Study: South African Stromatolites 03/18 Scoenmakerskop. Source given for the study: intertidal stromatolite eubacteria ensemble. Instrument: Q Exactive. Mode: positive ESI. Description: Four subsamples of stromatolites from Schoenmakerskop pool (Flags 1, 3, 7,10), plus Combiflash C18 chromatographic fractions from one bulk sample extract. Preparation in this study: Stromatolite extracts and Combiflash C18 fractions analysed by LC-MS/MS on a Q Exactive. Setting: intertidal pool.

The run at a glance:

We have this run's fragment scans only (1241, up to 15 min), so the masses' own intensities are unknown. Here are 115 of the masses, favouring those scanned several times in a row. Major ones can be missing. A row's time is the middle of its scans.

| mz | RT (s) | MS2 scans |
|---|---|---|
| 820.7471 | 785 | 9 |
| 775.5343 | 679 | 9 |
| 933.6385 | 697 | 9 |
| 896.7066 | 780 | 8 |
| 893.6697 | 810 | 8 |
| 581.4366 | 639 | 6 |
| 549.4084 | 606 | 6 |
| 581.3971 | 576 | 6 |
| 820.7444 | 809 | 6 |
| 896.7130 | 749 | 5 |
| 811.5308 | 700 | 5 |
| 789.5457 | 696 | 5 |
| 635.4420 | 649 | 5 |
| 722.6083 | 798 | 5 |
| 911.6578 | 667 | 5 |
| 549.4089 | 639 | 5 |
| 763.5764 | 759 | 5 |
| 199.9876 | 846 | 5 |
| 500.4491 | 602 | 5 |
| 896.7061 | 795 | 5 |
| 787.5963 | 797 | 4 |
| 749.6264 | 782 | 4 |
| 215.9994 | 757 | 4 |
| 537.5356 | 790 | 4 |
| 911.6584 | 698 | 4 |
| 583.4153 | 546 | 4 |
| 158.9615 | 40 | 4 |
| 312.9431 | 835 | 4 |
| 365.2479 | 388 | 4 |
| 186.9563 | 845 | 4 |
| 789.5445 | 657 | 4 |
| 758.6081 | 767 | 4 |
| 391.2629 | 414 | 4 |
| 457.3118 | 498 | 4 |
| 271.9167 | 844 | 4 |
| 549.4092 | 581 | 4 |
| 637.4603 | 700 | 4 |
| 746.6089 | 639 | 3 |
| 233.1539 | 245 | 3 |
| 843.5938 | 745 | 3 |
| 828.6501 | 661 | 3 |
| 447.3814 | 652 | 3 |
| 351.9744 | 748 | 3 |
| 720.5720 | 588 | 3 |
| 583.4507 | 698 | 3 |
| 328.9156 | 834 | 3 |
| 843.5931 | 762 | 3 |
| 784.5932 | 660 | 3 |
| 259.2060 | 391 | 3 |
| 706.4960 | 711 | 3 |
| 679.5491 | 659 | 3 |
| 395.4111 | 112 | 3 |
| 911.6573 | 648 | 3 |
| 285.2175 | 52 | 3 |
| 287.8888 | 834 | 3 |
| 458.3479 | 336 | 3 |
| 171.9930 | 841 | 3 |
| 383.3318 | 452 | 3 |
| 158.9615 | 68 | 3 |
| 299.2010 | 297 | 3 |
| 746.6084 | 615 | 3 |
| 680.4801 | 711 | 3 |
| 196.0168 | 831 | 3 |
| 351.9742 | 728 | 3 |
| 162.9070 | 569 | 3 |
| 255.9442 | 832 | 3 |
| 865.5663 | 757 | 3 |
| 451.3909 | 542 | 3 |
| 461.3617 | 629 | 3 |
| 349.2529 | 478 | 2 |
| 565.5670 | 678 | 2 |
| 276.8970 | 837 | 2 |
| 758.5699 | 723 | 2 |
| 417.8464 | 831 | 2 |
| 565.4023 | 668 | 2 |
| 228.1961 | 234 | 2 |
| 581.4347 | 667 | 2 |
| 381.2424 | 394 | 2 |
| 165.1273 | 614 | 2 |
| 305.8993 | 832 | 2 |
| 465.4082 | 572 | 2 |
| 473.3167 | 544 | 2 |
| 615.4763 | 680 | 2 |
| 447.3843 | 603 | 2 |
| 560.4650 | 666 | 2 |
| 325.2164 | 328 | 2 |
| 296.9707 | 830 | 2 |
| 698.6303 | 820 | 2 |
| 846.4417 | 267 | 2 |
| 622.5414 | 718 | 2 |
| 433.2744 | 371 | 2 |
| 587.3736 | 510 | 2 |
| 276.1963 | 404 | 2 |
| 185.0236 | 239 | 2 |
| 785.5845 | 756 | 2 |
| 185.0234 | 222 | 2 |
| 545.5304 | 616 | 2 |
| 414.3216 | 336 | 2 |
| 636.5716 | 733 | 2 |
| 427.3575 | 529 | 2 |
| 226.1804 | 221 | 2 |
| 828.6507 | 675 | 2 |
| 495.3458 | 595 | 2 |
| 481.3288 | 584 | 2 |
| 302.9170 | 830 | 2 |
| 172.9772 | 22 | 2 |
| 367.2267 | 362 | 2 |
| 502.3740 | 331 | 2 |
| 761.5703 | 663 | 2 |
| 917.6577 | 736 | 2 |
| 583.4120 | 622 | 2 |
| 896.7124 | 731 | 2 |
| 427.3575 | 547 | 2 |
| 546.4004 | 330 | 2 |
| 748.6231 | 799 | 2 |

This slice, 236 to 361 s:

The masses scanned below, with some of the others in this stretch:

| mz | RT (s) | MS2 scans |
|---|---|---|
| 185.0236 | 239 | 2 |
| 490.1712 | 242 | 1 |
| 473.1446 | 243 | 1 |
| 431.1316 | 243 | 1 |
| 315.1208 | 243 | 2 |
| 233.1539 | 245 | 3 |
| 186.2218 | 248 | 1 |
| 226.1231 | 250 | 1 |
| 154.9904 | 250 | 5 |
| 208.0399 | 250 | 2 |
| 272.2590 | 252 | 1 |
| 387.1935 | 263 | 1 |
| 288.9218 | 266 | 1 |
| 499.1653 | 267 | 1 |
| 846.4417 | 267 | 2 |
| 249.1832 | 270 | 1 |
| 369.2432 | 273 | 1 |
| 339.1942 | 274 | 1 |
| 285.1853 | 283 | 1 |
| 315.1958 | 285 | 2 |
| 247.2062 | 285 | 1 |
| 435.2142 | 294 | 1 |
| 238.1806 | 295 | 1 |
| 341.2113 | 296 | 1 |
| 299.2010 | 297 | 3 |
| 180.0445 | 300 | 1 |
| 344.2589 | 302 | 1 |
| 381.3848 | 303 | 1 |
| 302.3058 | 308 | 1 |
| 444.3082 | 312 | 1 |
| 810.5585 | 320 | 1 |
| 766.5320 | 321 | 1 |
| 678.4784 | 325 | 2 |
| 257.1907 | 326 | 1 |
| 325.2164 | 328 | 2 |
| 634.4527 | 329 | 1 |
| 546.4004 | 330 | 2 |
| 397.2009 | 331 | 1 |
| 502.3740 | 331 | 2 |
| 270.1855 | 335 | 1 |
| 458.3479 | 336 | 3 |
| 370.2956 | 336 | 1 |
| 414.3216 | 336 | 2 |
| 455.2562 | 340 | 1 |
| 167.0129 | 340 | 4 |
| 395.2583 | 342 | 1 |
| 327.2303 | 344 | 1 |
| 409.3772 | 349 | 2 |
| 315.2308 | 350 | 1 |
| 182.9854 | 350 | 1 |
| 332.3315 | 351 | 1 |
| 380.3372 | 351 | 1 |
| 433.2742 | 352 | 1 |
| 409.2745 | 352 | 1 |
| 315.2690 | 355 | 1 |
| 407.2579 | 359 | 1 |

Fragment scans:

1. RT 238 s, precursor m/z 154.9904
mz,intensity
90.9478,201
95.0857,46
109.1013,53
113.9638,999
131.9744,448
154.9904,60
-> Likely iron adduct ion: FeC4H7N2O+. Estimated probability 0.92.

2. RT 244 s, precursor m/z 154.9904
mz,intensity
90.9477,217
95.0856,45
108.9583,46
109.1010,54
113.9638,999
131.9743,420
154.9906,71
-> Likely iron adduct ion: FeC4H7N2O+. Estimated probability 0.92.

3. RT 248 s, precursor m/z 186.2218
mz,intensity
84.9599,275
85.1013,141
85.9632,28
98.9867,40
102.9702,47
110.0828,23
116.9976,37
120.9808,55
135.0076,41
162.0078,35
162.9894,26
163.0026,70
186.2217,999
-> Composition C12H28N+; not identified further.

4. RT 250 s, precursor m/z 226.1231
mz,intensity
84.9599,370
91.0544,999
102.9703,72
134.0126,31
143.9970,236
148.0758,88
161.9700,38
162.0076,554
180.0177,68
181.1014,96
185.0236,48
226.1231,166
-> Best ion formula, uncertain: C15H16NO+.

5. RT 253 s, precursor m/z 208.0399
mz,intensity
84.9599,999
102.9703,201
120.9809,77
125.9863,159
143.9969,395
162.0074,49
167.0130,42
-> Likely calcium adduct ion: CaC7H10N3O2+. Estimated probability 0.80.

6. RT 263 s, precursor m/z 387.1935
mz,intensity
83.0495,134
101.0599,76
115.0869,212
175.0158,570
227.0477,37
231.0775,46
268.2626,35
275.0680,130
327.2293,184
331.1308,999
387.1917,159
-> Best ion formula, uncertain: C21H27N2O5+. A better scan would help confirm this.

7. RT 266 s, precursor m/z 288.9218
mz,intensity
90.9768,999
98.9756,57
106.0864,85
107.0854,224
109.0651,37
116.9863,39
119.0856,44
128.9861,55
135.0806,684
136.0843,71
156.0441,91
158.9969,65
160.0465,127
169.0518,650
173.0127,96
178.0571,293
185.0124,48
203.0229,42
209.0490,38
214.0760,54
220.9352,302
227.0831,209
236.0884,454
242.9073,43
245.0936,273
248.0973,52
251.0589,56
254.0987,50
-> Reads as inorganic or metal-containing ion. A better scan would help confirm this. Estimated probability 0.78.

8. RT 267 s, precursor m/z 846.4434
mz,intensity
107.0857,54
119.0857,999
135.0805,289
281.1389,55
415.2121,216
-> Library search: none. No confident formula. Small ions: 135.0805 C9H11O+, 119.0857 C9H11+, 107.0857 C8H11+.

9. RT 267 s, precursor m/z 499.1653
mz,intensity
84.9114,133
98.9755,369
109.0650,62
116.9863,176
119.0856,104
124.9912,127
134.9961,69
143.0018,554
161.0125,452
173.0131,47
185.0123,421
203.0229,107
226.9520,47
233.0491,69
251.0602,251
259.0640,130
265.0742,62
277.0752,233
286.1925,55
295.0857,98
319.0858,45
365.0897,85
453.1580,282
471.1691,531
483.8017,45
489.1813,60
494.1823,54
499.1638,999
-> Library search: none. No confident formula. Losses from the precursor: CO to 471.1691. Small ions: 119.0856 C9H11+, 109.0650 C7H9O+.

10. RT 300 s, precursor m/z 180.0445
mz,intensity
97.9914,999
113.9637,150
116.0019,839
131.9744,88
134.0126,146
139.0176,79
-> Likely calcium adduct ion: CaC6H10N3O+. Estimated probability 0.79.

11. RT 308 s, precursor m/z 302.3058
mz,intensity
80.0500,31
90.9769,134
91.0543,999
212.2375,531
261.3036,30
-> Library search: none. Formula candidates: C18H40NO2+, score 0.66. Small ions: 91.0543 C7H7+. Possible markers: 91.0543 (benzyl or tropylium).

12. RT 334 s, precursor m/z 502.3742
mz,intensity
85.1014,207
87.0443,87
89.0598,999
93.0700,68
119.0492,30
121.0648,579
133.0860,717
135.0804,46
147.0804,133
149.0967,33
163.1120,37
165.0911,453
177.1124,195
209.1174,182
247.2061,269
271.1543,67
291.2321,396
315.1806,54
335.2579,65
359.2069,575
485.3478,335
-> C27H52NO7+; most likely C27H48O7 as [M+NH4]+. No structure assigned. Estimated probability 1.00. Likely class: Benzene and substituted derivatives.
Possible structures for C27H48O7 [M+NH4]+ (probability):
  CCCCCCC(C)(C)c1ccc(OCCOCCOCCOCCOCCOCCO)cc1, p=21%
  CCCCCCCCCc1ccc(OCCOCCOCCOCCOCCOCCO)cc1, p=14%
  something else, p=65%
Fragment ions:
  85.1014: C6H13+
  87.0443: C4H7O2+
  93.0700: C7H9+
  121.0648: C8H9O+
  135.0804: C9H11O+
  147.0804: C10H11O+
  165.0911: C10H13O2+
  209.1174: C12H17O3+
  247.2061: C17H27O+
  271.1543: C14H23O5+
  315.1806: C16H27O6+
  359.2069: C18H31O7+
  485.3478: C27H49O7+

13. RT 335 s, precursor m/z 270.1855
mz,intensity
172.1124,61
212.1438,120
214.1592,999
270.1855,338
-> C18H24NO+; most likely C18H23NO as [M+H]+. No structure assigned. Estimated probability 0.88.
Fragment ions:
  172.1124: C12H14N+
  212.1438: C15H18N+
  214.1592: C15H20N+
  270.1855: precursor

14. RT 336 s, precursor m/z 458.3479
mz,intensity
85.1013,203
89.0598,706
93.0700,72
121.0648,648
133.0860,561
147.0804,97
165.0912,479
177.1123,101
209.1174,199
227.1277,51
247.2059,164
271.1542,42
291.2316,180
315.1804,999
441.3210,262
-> C25H48NO6+; most likely C25H44O6 as [M+NH4]+. No structure assigned. Estimated probability 1.00.
Possible structures for C25H44O6 [M+NH4]+ (probability):
  CCCCCCC(C)(C)c1ccc(OCCOCCOCCOCCOCCO)cc1, p=28%
  CCCCCCCCCc1ccc(OCCOCCOCCOCCOCCO)cc1, p=14%
  something else, p=58%
Fragment ions:
  85.1013: C6H13+
  93.0700: C7H9+
  121.0648: C8H9O+
  147.0804: C10H11O+
  165.0912: C10H13O2+
  209.1174: C12H17O3+
  227.1277: C12H19O4+
  247.2059: C17H27O+
  271.1542: C14H23O5+
  315.1804: C16H27O6+
  441.3210: C25H45O6+

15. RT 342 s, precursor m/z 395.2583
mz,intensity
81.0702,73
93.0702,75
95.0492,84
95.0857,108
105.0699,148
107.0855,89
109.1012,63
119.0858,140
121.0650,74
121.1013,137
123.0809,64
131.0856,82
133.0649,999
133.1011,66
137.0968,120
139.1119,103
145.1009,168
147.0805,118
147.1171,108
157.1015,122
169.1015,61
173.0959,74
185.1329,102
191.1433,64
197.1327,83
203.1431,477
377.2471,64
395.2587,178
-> Best ion formula, uncertain: C26H35O3+. Estimated probability 0.83.
Fragment ions:
  81.0702: C6H9+
  93.0702: C7H9+
  95.0492: C6H7O+
  95.0857: C7H11+
  105.0699: C8H9+
  107.0855: C8H11+
  109.1012: C8H13+
  119.0858: C9H11+
  121.0650: C8H9O+
  121.1013: C9H13+
  123.0809: C8H11O+
  131.0856: C10H11+
  133.0649: C9H9O+
  133.1011: C10H13+
  137.0968: C9H13O+
  139.1119: C9H15O+
  145.1009: C11H13+
  147.0805: C10H11O+
  147.1171: C11H15+
  157.1015: C12H13+
  169.1015: C13H13+
  173.0959: C12H13O+
  185.1329: C14H17+
  191.1433: C13H19O+
  197.1327: C15H17+
  203.1431: C14H19O+
  377.2471: C26H33O2+
  395.2587: precursor

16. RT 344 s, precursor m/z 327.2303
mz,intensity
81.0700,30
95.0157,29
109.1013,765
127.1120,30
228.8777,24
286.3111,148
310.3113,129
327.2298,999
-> Best ion formula, uncertain: C20H32NaO2+. Estimated probability 0.65.
Fragment ions:
  109.1013: C8H13+
  327.2298: precursor

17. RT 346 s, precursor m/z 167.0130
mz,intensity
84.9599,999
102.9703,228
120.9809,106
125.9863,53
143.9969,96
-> Reads as inorganic or metal-containing ion. Estimated probability 0.80.

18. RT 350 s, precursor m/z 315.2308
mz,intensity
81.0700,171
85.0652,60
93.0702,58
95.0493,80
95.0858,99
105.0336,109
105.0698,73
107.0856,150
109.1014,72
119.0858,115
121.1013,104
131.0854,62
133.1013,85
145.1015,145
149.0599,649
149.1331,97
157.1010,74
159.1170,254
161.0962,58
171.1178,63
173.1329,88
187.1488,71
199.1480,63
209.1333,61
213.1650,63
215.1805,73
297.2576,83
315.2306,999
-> Best ion formula, uncertain: C21H31O2+. Estimated probability 0.71.
Fragment ions:
  81.0700: C6H9+
  85.0652: C5H9O+
  93.0702: C7H9+
  95.0493: C6H7O+
  95.0858: C7H11+
  105.0336: C7H5O+
  105.0698: C8H9+
  107.0856: C8H11+
  109.1014: C8H13+
  119.0858: C9H11+
  121.1013: C9H13+
  131.0854: C10H11+
  133.1013: C10H13+
  145.1015: C11H13+
  149.0599: C9H9O2+
  149.1331: C11H17+
  157.1010: C12H13+
  159.1170: C12H15+
  161.0962: C11H13O+
  171.1178: C13H15+
  173.1329: C13H17+
  187.1488: C14H19+
  199.1480: C15H19+
  213.1650: C16H21+
  215.1805: C16H23+
  315.2306: precursor

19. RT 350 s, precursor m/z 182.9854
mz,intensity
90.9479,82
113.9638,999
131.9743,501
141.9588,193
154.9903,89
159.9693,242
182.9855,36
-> Reads as inorganic or metal-containing ion. Estimated probability 0.80.

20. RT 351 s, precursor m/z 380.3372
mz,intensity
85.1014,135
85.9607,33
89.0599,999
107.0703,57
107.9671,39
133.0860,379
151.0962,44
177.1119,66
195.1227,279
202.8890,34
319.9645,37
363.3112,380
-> [M+NH4]+ of C20H42O5; probably 3,6,9,12-Tetraoxatetracosan-1-ol, CCCCCCCCCCCCOCCOCCOCCOCCO or a near isomer. Estimated probability 0.74.
Fragment ions:
  85.1014: C6H13+
  107.0703: C4H11O3+
  151.0962: C6H15O4+
  195.1227: C8H19O5+
  363.3112: C20H43O5+

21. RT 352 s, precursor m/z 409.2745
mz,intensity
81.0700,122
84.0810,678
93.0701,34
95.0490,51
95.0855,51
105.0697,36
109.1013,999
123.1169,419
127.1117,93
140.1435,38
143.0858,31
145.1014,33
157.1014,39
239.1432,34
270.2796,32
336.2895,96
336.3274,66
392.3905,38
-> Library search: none. No confident formula. Small ions: 127.1117 C8H15O+, 123.1169 C9H15+, 109.1013 C8H13+, 95.0855 C7H11+, 95.0490 C6H7O+, 84.0810 C5H10N+, 81.0700 C6H9+. Possible markers: 84.0810 (lysine or pipecolate immonium).

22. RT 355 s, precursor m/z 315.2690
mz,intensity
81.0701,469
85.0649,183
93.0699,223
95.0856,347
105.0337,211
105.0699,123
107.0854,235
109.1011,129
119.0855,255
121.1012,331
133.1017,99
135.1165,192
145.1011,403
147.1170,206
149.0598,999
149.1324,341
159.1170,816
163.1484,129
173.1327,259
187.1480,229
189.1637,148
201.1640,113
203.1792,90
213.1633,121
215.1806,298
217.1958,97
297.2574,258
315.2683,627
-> Composition C22H35O+; not identified further. Estimated probability 1.00.
Possible structures for C22H34O [M+H]+ (probability):
  CC(=O)C1CCC2C3CC=C4CC(C)CCC4(C)C3CCC12C, p=16%
  something else, p=84%
Fragment ions:
  81.0701: C6H9+
  85.0649: C5H9O+
  93.0699: C7H9+
  95.0856: C7H11+
  105.0337: C7H5O+
  105.0699: C8H9+
  107.0854: C8H11+
  109.1011: C8H13+
  119.0855: C9H11+
  121.1012: C9H13+
  133.1017: C10H13+
  135.1165: C10H15+
  145.1011: C11H13+
  147.1170: C11H15+
  149.1324: C11H17+
  159.1170: C12H15+
  163.1484: C12H19+
  173.1327: C13H17+
  187.1480: C14H19+
  189.1637: C14H21+
  201.1640: C15H21+
  203.1792: C15H23+
  213.1633: C16H21+
  215.1806: C16H23+
  217.1958: C16H25+
  297.2574: C22H33+
  315.2683: precursor

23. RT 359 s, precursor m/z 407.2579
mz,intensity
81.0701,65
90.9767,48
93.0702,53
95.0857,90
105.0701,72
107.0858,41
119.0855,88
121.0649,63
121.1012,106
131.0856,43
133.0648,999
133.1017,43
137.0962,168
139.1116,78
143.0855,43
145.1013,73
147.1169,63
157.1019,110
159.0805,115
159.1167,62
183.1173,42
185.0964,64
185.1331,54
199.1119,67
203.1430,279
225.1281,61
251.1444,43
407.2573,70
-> C27H35O3+; most likely C27H34O3 as [M+H]+. No structure assigned. Estimated probability 0.74.
Possible structures for C27H34O3 [M+H]+ (probability):
  CC(C=CC=C(C)C=CC1=C(C)C(=O)CCC1(C)C)=CC=CC=C(C)C=CC(=O)O (in silico), p=11%
  something else, p=89%
Fragment ions:
  81.0701: C6H9+
  93.0702: C7H9+
  95.0857: C7H11+
  105.0701: C8H9+
  107.0858: C8H11+
  119.0855: C9H11+
  121.0649: C8H9O+
  121.1012: C9H13+
  131.0856: C10H11+
  133.0648: C9H9O+
  133.1017: C10H13+
  137.0962: C9H13O+
  139.1116: C9H15O+
  143.0855: C11H11+
  145.1013: C11H13+
  147.1169: C11H15+
  157.1019: C12H13+
  159.0805: C11H11O+
  159.1167: C12H15+
  183.1173: C14H15+
  185.0964: C13H13O+
  185.1331: C14H17+
  199.1119: C14H15O+
  203.1430: C14H19O+
  225.1281: C16H17O+
  251.1444: C18H19O+
  407.2573: precursor

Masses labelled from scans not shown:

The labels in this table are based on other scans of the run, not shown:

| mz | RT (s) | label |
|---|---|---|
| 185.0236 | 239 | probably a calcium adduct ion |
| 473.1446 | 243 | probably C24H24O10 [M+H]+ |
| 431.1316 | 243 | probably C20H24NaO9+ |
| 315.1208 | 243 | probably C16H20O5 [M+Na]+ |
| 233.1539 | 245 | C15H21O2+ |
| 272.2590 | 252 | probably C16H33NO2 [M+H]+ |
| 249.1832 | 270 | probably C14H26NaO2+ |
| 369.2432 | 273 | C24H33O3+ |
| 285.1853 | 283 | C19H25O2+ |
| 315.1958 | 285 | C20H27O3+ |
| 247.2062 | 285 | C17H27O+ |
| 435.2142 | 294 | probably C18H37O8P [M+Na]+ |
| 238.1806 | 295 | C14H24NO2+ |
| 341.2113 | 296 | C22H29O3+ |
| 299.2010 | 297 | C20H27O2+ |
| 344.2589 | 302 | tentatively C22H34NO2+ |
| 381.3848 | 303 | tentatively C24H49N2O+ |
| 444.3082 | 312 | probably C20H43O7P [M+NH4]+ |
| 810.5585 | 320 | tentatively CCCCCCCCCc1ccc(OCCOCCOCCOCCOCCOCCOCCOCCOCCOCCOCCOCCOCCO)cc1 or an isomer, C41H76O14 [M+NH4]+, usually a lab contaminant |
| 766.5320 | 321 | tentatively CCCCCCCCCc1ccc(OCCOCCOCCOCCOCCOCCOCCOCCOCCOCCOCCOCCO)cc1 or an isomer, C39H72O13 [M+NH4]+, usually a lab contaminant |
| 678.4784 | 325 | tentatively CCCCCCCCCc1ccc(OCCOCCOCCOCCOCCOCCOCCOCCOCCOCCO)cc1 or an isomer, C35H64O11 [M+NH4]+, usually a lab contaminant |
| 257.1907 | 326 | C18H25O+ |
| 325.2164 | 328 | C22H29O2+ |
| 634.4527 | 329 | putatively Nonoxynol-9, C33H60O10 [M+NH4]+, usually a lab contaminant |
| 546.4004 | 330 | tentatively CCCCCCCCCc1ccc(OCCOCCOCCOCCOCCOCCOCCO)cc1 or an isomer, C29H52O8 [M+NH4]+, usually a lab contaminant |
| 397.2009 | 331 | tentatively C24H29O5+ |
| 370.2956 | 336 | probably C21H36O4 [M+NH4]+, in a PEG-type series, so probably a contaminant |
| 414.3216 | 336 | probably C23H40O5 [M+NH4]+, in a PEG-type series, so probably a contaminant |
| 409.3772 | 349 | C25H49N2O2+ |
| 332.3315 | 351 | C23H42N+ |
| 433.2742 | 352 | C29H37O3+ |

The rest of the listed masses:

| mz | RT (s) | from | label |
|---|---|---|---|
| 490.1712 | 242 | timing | probably [M+NH4]+ of the molecule that gives 473.1446 (C24H24O10) |
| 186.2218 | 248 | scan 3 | probably C12H28N+ |
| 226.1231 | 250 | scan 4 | tentatively C15H16NO+ |
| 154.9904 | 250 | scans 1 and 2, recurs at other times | probably an iron adduct ion (perhaps background, or a peak's tail) |
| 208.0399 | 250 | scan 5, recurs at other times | probably a calcium adduct ion (perhaps background, or a peak's tail) |
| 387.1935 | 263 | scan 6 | tentatively C21H27N2O5+ |
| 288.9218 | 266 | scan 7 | probably an inorganic or metal-containing ion |
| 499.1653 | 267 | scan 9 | unlabelled |
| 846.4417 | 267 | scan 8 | unlabelled |
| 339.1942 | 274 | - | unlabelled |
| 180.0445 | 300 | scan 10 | probably a calcium adduct ion |
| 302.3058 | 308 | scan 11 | unlabelled |
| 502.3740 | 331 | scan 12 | probably C27H48O7 [M+NH4]+, in a PEG-type series, so probably a contaminant |
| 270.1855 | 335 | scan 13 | probably C18H23NO [M+H]+ |
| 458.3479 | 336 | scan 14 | probably C25H44O6 [M+NH4]+, in a PEG-type series, so probably a contaminant |
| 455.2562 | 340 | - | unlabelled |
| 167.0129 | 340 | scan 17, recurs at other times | probably an inorganic or metal-containing ion (perhaps background, or a peak's tail) |
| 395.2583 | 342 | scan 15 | tentatively C26H35O3+ |
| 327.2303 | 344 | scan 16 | tentatively C20H32NaO2+ |
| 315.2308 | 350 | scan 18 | tentatively C21H31O2+ |
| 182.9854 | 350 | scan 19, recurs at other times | probably an inorganic or metal-containing ion (perhaps background, or a peak's tail) |
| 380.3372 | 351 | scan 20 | likely 3,6,9,12-Tetraoxatetracosan-1-ol or an isomer, C20H42O5 [M+NH4]+, usually a lab contaminant |
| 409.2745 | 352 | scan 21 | unlabelled |
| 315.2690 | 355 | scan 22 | C22H35O+ |
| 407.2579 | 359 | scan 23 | probably C27H34O3 [M+H]+ |

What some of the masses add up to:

- At 243 s, 2 masses probably come from one molecule, C24H24O10: 473.1446 [M+H]+ and 490.1712 [M+NH4]+.